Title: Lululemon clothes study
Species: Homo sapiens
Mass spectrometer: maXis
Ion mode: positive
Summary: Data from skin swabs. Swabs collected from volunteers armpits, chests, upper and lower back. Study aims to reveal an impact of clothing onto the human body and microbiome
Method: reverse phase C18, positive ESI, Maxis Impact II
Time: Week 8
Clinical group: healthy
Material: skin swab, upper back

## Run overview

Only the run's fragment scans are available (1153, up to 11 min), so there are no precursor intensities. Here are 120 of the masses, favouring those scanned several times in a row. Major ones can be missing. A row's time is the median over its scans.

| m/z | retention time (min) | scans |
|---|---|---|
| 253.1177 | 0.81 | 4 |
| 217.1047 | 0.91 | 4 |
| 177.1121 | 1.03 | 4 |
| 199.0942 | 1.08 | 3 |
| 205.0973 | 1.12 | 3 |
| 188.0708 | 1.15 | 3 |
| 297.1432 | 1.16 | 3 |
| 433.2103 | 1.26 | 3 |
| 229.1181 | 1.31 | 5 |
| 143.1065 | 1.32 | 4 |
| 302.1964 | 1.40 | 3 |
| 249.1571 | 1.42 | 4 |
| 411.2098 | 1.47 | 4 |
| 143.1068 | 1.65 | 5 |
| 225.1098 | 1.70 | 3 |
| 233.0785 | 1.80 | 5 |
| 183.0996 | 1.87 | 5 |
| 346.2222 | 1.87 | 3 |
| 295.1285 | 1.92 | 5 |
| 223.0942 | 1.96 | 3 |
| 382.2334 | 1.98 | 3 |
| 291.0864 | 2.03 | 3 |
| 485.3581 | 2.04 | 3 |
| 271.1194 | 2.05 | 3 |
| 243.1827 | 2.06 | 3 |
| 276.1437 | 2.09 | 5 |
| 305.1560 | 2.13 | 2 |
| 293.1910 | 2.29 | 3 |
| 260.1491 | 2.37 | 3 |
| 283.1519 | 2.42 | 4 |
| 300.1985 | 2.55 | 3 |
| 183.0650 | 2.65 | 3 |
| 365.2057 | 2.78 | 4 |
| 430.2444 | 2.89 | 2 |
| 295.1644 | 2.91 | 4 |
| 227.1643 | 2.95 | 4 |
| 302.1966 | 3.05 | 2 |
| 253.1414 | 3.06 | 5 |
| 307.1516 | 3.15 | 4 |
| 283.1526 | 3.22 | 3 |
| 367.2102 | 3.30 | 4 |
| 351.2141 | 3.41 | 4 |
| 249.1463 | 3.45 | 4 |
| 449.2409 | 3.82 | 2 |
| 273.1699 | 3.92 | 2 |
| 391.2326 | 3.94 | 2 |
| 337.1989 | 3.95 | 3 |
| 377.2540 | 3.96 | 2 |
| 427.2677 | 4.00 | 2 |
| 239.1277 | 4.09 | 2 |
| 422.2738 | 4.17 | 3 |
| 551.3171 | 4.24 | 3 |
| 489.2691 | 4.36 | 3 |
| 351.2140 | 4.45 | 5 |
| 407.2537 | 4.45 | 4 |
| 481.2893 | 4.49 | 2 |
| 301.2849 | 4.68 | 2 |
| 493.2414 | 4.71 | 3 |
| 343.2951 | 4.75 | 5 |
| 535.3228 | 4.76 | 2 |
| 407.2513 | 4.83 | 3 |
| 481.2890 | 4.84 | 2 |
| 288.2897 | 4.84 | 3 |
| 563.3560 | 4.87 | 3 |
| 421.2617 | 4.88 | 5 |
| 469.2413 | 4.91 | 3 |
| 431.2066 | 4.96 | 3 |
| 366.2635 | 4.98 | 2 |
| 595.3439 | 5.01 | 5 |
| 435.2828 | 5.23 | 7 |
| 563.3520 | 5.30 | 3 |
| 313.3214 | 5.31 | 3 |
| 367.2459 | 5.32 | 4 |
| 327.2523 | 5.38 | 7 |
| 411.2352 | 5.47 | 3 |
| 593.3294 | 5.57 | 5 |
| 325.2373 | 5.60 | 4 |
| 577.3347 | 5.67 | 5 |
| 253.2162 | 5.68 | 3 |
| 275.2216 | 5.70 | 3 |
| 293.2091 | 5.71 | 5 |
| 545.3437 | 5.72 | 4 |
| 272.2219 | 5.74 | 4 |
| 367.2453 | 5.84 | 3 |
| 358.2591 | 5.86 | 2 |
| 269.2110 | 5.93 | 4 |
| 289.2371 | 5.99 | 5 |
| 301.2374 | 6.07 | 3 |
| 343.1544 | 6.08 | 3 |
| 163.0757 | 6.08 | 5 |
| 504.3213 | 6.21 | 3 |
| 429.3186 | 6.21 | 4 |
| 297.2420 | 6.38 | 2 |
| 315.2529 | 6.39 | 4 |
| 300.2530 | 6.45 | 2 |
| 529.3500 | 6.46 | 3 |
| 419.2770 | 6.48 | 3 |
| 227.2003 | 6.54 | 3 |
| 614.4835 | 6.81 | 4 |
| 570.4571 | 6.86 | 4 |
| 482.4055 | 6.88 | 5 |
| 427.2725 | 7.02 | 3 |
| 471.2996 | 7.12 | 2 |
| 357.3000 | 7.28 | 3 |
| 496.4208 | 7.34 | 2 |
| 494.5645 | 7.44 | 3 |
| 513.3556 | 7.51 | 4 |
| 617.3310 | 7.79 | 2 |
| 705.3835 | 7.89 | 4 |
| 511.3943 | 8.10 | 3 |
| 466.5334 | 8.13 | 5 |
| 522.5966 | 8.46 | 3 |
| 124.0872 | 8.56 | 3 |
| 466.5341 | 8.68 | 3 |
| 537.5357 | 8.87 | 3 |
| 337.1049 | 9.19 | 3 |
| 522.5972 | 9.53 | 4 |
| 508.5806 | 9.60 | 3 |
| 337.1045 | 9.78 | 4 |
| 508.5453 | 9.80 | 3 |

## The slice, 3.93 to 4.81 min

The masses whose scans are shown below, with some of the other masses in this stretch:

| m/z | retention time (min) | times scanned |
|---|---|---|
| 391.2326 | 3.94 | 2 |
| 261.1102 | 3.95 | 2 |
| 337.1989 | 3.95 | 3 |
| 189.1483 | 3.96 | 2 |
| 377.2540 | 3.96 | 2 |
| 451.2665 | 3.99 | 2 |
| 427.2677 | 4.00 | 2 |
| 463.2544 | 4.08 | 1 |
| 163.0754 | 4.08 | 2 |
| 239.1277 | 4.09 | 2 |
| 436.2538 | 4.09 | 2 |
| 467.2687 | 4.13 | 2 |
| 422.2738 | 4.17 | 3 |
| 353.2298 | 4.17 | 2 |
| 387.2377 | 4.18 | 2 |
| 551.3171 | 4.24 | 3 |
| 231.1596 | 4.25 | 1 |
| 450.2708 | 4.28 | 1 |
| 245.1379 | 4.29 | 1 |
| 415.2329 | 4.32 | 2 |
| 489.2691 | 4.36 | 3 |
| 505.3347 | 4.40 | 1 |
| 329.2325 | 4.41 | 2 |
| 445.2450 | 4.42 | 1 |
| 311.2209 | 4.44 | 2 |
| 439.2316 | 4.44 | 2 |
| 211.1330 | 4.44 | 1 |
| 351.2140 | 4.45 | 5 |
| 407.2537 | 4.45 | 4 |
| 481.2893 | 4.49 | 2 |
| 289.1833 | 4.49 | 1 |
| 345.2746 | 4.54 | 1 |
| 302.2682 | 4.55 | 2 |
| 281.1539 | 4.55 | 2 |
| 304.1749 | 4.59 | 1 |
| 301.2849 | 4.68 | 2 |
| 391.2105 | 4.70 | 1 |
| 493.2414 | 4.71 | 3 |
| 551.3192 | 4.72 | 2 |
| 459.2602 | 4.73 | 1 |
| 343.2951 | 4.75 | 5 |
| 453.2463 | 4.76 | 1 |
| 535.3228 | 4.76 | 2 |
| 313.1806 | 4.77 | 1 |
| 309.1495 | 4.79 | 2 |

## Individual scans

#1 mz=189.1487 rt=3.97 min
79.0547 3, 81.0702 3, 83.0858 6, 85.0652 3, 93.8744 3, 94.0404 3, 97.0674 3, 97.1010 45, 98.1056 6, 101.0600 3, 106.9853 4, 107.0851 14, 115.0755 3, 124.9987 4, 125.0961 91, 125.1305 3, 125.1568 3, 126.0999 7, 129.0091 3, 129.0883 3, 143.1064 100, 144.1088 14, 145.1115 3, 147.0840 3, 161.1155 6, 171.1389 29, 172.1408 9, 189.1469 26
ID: C10H21O3+; most likely C10H20O3 as [M+H]+. No structure assigned. Confidence 0.97.
Ranked candidates for C10H20O3 [M+H]+:
  ethyl 8-hydroxyoctanoate, CCOC(=O)CCCCCCCO, p=44%
  r-ethyl-3-hydroxyoctanoate, CCCCCC(O)CC(=O)OCC, p=3%
  something else, p=53%
Peak formulas, by exact mass:
  83.0858 = C6H11+
  97.1010 = C7H13+ (C3H8O3 lost)
  107.0851 = C8H11+
  125.0961 = C8H13O+
  143.1064 = C8H15O2+ (C2H6O lost)
  161.1155 = C8H17O3+ (C2H4 lost)
  171.1389 = C10H19O2+ (H2O lost)
  189.1469 = C10H21O3+ precursor

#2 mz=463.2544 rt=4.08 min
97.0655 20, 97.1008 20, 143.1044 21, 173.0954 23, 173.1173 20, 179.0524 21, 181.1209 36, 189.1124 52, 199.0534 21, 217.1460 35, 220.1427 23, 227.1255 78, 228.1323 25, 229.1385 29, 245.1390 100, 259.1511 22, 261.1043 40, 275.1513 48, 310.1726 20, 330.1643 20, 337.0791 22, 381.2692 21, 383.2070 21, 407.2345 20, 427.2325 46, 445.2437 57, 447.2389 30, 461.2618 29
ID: Neutral losses: H2O to 445.2437, 2 H2O to 427.2325. By mass alone: 97.1008 C7H13+.

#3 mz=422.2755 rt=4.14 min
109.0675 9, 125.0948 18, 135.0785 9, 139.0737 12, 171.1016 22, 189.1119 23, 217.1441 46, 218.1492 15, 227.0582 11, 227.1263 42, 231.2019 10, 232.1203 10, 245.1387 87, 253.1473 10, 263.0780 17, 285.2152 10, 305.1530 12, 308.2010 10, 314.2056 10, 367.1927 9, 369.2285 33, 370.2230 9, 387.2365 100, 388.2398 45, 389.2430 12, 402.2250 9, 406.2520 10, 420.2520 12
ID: Ion formula probably C20H40NO8+.
Peak formulas, by exact mass:
  125.0948 = C8H13O+
  139.0737 = C8H11O2+
  171.1016 = C9H15O3+
  189.1119 = C9H17O4+
  217.1441 = C11H21O4+
  227.1263 = C12H19O4+
  232.1203 = C10H18NO5+
  245.1387 = C12H21O5+
  369.2285 = C20H33O6+ (2 H2O + NH3 lost)
  370.2230 = C19H32NO6+
  387.2365 = C20H35O7+ (H2O + NH3 lost)

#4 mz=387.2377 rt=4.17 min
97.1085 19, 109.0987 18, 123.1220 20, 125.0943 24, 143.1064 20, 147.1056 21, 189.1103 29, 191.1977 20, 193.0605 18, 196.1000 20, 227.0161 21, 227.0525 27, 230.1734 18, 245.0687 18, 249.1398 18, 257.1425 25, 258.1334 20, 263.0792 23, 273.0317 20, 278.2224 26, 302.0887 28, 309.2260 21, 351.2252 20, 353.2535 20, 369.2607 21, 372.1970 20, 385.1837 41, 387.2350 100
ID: Composition C20H35O7+; not identified further. Another ion of the same compound would help confirm this. Much of the strong signal is not assigned to this ion.

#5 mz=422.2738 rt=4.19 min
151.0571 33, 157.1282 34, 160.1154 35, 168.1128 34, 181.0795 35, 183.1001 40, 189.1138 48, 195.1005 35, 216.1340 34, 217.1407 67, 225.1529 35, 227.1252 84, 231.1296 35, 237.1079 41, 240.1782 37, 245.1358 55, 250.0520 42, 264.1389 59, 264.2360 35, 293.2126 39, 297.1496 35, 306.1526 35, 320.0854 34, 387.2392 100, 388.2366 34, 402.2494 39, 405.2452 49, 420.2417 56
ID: Ion formula probably C21H38F2NO5+. This scan alone may not settle the call. Confidence 0.80.
Peak formulas, by exact mass:
  189.1138 = C9H17O4+
  264.1389 = C12H20F2NO3+
  264.2360 = C14H31FNO2+
  297.1496 = C13H23F2O5+
  306.1526 = C14H22F2NO4+
  405.2452 = C21H35F2O5+ (NH3 lost)

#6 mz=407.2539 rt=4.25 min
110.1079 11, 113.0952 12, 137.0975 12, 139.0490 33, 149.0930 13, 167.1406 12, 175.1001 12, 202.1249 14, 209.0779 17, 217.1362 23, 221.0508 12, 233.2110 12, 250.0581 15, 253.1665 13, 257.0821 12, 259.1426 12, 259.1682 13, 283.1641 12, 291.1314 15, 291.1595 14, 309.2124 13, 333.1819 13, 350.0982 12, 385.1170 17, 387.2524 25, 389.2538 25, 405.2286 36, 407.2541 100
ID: Ion formula probably C20H37O8+. What was isolated is the M+2 isotope of that ion.

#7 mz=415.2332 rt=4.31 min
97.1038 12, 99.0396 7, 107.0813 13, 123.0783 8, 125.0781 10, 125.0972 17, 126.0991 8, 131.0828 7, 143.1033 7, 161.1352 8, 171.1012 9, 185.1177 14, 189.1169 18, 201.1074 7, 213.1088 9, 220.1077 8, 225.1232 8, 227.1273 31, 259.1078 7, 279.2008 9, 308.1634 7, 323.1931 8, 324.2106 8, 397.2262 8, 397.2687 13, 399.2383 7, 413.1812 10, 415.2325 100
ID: Composition C21H35O8+; not identified further. This scan alone may not settle the call.

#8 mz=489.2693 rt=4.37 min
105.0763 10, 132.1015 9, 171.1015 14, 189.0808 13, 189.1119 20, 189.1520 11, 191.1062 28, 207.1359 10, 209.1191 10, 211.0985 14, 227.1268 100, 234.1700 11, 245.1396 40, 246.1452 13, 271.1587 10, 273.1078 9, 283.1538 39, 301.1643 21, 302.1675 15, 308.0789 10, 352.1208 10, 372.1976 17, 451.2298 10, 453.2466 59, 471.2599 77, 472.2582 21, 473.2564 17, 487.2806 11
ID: Neutral losses: H2O to 471.2599, 2 H2O to 453.2466. Candidate ion formulas, none certain: C25H37N4O6+ 0.22.

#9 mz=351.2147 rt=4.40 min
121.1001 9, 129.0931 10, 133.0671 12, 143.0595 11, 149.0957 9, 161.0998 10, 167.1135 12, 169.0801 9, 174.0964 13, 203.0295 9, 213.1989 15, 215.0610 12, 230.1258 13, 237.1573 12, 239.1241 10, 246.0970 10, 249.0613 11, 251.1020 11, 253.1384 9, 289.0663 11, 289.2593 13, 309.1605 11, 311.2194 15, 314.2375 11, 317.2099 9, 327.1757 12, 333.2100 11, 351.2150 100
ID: Ion formula probably C20H31O5+. This scan alone may not settle the call. Much of the strong signal is not assigned to this ion.

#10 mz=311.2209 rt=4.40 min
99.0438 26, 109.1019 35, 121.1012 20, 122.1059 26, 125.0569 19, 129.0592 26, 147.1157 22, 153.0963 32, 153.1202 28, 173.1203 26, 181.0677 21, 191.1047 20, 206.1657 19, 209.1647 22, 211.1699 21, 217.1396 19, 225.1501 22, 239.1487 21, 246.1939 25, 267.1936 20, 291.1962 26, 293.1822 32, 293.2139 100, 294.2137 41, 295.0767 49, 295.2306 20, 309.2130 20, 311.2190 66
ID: Ion formula probably C18H31O4+. Much of the strong signal is not assigned to this ion.

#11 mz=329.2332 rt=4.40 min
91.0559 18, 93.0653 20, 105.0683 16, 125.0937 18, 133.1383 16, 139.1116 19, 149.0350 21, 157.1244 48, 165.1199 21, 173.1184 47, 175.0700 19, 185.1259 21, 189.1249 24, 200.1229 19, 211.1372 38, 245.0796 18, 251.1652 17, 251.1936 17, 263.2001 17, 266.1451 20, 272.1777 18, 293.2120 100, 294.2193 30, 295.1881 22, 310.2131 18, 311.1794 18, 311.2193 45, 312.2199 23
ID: Ion formula probably C18H33O5+. This scan alone may not settle the call. Much of the strong signal is not assigned to this ion.

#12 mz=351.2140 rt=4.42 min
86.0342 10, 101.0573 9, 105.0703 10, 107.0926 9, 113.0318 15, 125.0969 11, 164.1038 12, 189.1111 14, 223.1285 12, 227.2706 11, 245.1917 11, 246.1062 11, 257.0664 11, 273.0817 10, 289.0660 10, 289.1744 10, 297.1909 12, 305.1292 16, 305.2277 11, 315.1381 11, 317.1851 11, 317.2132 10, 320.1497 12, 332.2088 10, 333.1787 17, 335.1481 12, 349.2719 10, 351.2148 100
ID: Ion formula probably C20H31O5+. This scan alone may not settle the call.

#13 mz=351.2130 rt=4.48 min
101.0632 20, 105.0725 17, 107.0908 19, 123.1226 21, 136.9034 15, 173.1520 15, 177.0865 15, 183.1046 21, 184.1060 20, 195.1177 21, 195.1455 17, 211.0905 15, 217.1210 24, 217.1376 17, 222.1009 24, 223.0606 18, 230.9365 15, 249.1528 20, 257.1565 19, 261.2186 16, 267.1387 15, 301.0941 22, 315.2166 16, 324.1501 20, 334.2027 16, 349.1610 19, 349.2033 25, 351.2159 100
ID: Ion formula probably C20H31O5+. This scan alone may not settle the call. Much of the strong signal is not assigned to this ion.

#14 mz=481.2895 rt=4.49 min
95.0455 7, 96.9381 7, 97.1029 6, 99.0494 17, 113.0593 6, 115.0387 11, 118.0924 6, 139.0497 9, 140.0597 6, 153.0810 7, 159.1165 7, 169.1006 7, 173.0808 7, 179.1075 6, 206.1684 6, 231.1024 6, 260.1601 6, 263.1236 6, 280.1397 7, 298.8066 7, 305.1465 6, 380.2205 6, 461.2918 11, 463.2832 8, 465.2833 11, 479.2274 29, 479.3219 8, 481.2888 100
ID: Neutral losses: H2O to 463.2832. By mass alone: 97.1029 C7H13+.

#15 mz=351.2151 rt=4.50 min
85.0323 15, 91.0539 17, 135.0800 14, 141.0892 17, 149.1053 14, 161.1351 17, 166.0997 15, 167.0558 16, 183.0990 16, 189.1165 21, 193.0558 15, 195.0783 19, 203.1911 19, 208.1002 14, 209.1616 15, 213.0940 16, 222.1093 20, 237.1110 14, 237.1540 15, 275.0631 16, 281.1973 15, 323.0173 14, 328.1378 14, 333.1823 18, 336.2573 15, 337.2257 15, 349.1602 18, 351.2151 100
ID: Ion formula probably C20H31O5+. This scan alone may not settle the call. Much of the strong signal is not assigned to this ion.

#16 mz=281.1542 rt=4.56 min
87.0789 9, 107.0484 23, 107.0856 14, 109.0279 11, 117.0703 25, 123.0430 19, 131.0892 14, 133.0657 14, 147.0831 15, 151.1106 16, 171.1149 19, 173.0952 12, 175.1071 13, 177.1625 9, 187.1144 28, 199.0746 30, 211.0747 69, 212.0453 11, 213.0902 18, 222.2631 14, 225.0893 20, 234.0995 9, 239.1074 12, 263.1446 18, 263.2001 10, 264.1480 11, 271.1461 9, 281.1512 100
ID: Ion formula probably C19H21O2+. Confidence 0.85.
Ranked candidates for C19H20O2 [M+H]+:
  4-O-Methylhonokiol, C=CCc1ccc(O)c(-c2ccc(OC)c(CC=C)c2)c1, p=31%
  Oc1ccc2cc1Oc1ccc(cc1)CC=CCCCC2, p=4%
  something else, p=65%
Peak formulas, by exact mass:
  87.0789 = C5H11O+
  107.0484 = C7H7O+
  107.0856 = C8H11+
  109.0279 = C6H5O2+
  117.0703 = C9H9+
  123.0430 = C7H7O2+
  133.0657 = C9H9O+
  151.1106 = C10H15O+
  171.1149 = C13H15+
  173.0952 = C12H13O+
  199.0746 = C13H11O2+ (C6H10 lost)
  211.0747 = C14H11O2+ (C5H10 lost)
  213.0902 = C14H13O2+ (C5H8 lost)
  225.0893 = C15H13O2+ (C4H8 lost)
  239.1074 = C16H15O2+ (C3H6 lost)
  263.1446 = C19H19O+ (H2O lost)
  281.1512 = C19H21O2+ precursor

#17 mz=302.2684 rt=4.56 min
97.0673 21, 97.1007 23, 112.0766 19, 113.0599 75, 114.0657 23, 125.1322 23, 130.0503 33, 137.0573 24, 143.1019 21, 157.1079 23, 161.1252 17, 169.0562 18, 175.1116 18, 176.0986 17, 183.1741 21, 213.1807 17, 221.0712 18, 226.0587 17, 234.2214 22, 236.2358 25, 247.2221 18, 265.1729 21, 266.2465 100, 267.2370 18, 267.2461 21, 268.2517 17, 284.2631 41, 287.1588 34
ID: Ion formula probably C17H36NO3+. Much of the strong signal is not assigned to this ion.

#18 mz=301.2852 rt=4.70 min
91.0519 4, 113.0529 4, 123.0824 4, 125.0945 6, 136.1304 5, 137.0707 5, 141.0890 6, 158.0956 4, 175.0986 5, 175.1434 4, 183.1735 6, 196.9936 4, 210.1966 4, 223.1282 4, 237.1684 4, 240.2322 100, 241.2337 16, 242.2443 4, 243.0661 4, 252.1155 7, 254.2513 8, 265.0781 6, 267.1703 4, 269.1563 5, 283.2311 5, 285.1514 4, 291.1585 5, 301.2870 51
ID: C17H37N2O2+; most likely C17H36N2O2 as [M+H]+. No structure assigned. Confidence 0.71.
Ranked candidates for C17H36N2O2 [M+H]+:
  lauramidopropyl dimethylamine oxide, CCCCCCCCCCCC(=O)NCCC[N+](C)(C)[O-], p=45%
  N-[3-(2-hydroxyethylamino)propyl]dodecanamide, CCCCCCCCCCCC(=O)NCCCNCCO, p=4%
  N-[3-(1-hydroxyethylamino)propyl]dodecanamide, CCCCCCCCCCCC(=O)NCCCNC(C)O, p=3%
  something else, p=48%
Peak formulas, by exact mass:
  123.0824 = C8H11O+
  125.0945 = C8H13O+
  183.1735 = C12H23O+
  240.2322 = C15H30NO+ (C2H7NO lost)
  301.2870 = C17H37N2O2+ precursor

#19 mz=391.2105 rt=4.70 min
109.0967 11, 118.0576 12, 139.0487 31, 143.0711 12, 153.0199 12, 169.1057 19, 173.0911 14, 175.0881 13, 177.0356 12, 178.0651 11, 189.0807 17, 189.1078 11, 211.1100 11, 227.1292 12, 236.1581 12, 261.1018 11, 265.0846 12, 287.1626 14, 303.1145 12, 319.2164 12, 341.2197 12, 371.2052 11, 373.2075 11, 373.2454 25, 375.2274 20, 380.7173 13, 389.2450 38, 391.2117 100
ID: Neutral losses: HF to 371.2052.

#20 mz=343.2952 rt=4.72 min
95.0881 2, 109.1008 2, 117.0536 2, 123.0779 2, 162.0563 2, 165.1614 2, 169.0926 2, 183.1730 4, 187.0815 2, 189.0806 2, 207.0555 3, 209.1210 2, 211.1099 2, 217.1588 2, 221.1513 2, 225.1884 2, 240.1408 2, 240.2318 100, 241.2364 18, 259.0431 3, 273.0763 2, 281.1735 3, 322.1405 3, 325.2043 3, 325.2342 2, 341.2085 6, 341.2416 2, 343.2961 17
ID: Composition C19H39N2O3+; not identified further. This scan alone may not settle the call. Confidence 0.97.
Peak formulas, by exact mass:
  183.1730 = C12H23O+
  240.2318 = C15H30NO+
  343.2961 = C19H39N2O3+ precursor

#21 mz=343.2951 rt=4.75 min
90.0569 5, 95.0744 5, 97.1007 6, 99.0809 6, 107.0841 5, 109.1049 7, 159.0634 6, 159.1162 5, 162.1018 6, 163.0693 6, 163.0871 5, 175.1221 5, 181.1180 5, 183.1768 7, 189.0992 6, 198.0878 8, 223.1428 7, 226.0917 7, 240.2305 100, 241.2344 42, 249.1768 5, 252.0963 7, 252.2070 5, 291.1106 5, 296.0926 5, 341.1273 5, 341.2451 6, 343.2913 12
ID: Ion formula probably C19H39N2O3+. Confidence 0.90.
Peak formulas, by exact mass:
  90.0569 = C3H8NO2+
  97.1007 = C7H13+
  99.0809 = C6H11O+
  107.0841 = C8H11+
  159.1162 = C12H15+
  175.1221 = C11H15N2+
  240.2305 = C15H30NO+

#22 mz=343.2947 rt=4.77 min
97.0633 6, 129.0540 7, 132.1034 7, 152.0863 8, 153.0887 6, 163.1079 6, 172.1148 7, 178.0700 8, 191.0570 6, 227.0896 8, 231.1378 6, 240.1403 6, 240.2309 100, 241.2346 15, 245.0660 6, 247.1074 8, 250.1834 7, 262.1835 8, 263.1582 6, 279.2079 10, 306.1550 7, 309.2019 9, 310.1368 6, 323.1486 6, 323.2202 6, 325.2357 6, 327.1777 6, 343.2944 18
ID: Ion formula probably C19H39N2O3+. Confidence 0.90.
Peak formulas, by exact mass:
  97.0633 = C6H9O+
  129.0540 = C6H9O3+
  132.1034 = C6H14NO2+
  163.1079 = C6H15N2O3+
  240.2309 = C15H30NO+
  343.2944 = C19H39N2O3+ precursor

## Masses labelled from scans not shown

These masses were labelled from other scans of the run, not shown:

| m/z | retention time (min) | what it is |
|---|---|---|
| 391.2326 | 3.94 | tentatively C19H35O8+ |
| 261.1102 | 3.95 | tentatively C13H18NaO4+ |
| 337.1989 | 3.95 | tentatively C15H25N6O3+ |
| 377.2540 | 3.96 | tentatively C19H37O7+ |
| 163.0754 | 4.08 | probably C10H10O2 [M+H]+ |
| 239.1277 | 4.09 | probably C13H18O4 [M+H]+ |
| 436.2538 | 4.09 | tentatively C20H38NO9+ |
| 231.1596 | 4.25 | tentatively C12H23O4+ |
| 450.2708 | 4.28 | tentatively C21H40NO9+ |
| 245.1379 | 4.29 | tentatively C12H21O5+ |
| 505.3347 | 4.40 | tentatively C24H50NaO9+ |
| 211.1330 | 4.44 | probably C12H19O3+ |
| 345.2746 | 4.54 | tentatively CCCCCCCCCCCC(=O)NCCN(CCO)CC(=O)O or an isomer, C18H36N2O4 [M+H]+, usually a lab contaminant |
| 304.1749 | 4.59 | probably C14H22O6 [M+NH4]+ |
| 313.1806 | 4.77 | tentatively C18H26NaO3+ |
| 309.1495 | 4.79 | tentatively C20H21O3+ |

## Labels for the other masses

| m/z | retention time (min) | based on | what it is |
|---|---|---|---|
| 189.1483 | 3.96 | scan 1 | probably C10H20O3 [M+H]+ |
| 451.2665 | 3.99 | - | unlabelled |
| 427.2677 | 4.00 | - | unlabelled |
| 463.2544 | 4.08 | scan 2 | unlabelled |
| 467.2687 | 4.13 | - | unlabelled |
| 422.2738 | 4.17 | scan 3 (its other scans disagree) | tentatively C20H40NO8+ |
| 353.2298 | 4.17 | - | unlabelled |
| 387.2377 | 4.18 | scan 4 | probably C20H35O7+ (the spectrum may be mixed) |
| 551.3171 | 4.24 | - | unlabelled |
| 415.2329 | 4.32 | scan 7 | probably C21H35O8+ |
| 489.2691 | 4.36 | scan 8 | unlabelled |
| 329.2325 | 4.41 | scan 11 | tentatively C18H33O5+ (the spectrum may be mixed) |
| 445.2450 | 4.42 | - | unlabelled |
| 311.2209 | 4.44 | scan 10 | tentatively C18H31O4+ (the spectrum may be mixed) |
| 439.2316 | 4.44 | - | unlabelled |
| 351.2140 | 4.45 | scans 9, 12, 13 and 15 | tentatively C20H31O5+ (the spectrum may be mixed) |
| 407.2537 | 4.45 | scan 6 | perhaps an isotope peak of C20H37O8+ |
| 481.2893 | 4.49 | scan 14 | unlabelled |
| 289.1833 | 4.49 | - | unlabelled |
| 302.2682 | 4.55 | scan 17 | tentatively C17H36NO3+ (the spectrum may be mixed) |
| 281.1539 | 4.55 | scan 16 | tentatively C19H21O2+ |
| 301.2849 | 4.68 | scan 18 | probably C17H36N2O2 [M+H]+ |
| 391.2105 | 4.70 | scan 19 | unlabelled |
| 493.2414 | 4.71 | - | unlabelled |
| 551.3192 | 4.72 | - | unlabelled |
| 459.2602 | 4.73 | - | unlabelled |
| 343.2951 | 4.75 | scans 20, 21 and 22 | probably C19H39N2O3+ |
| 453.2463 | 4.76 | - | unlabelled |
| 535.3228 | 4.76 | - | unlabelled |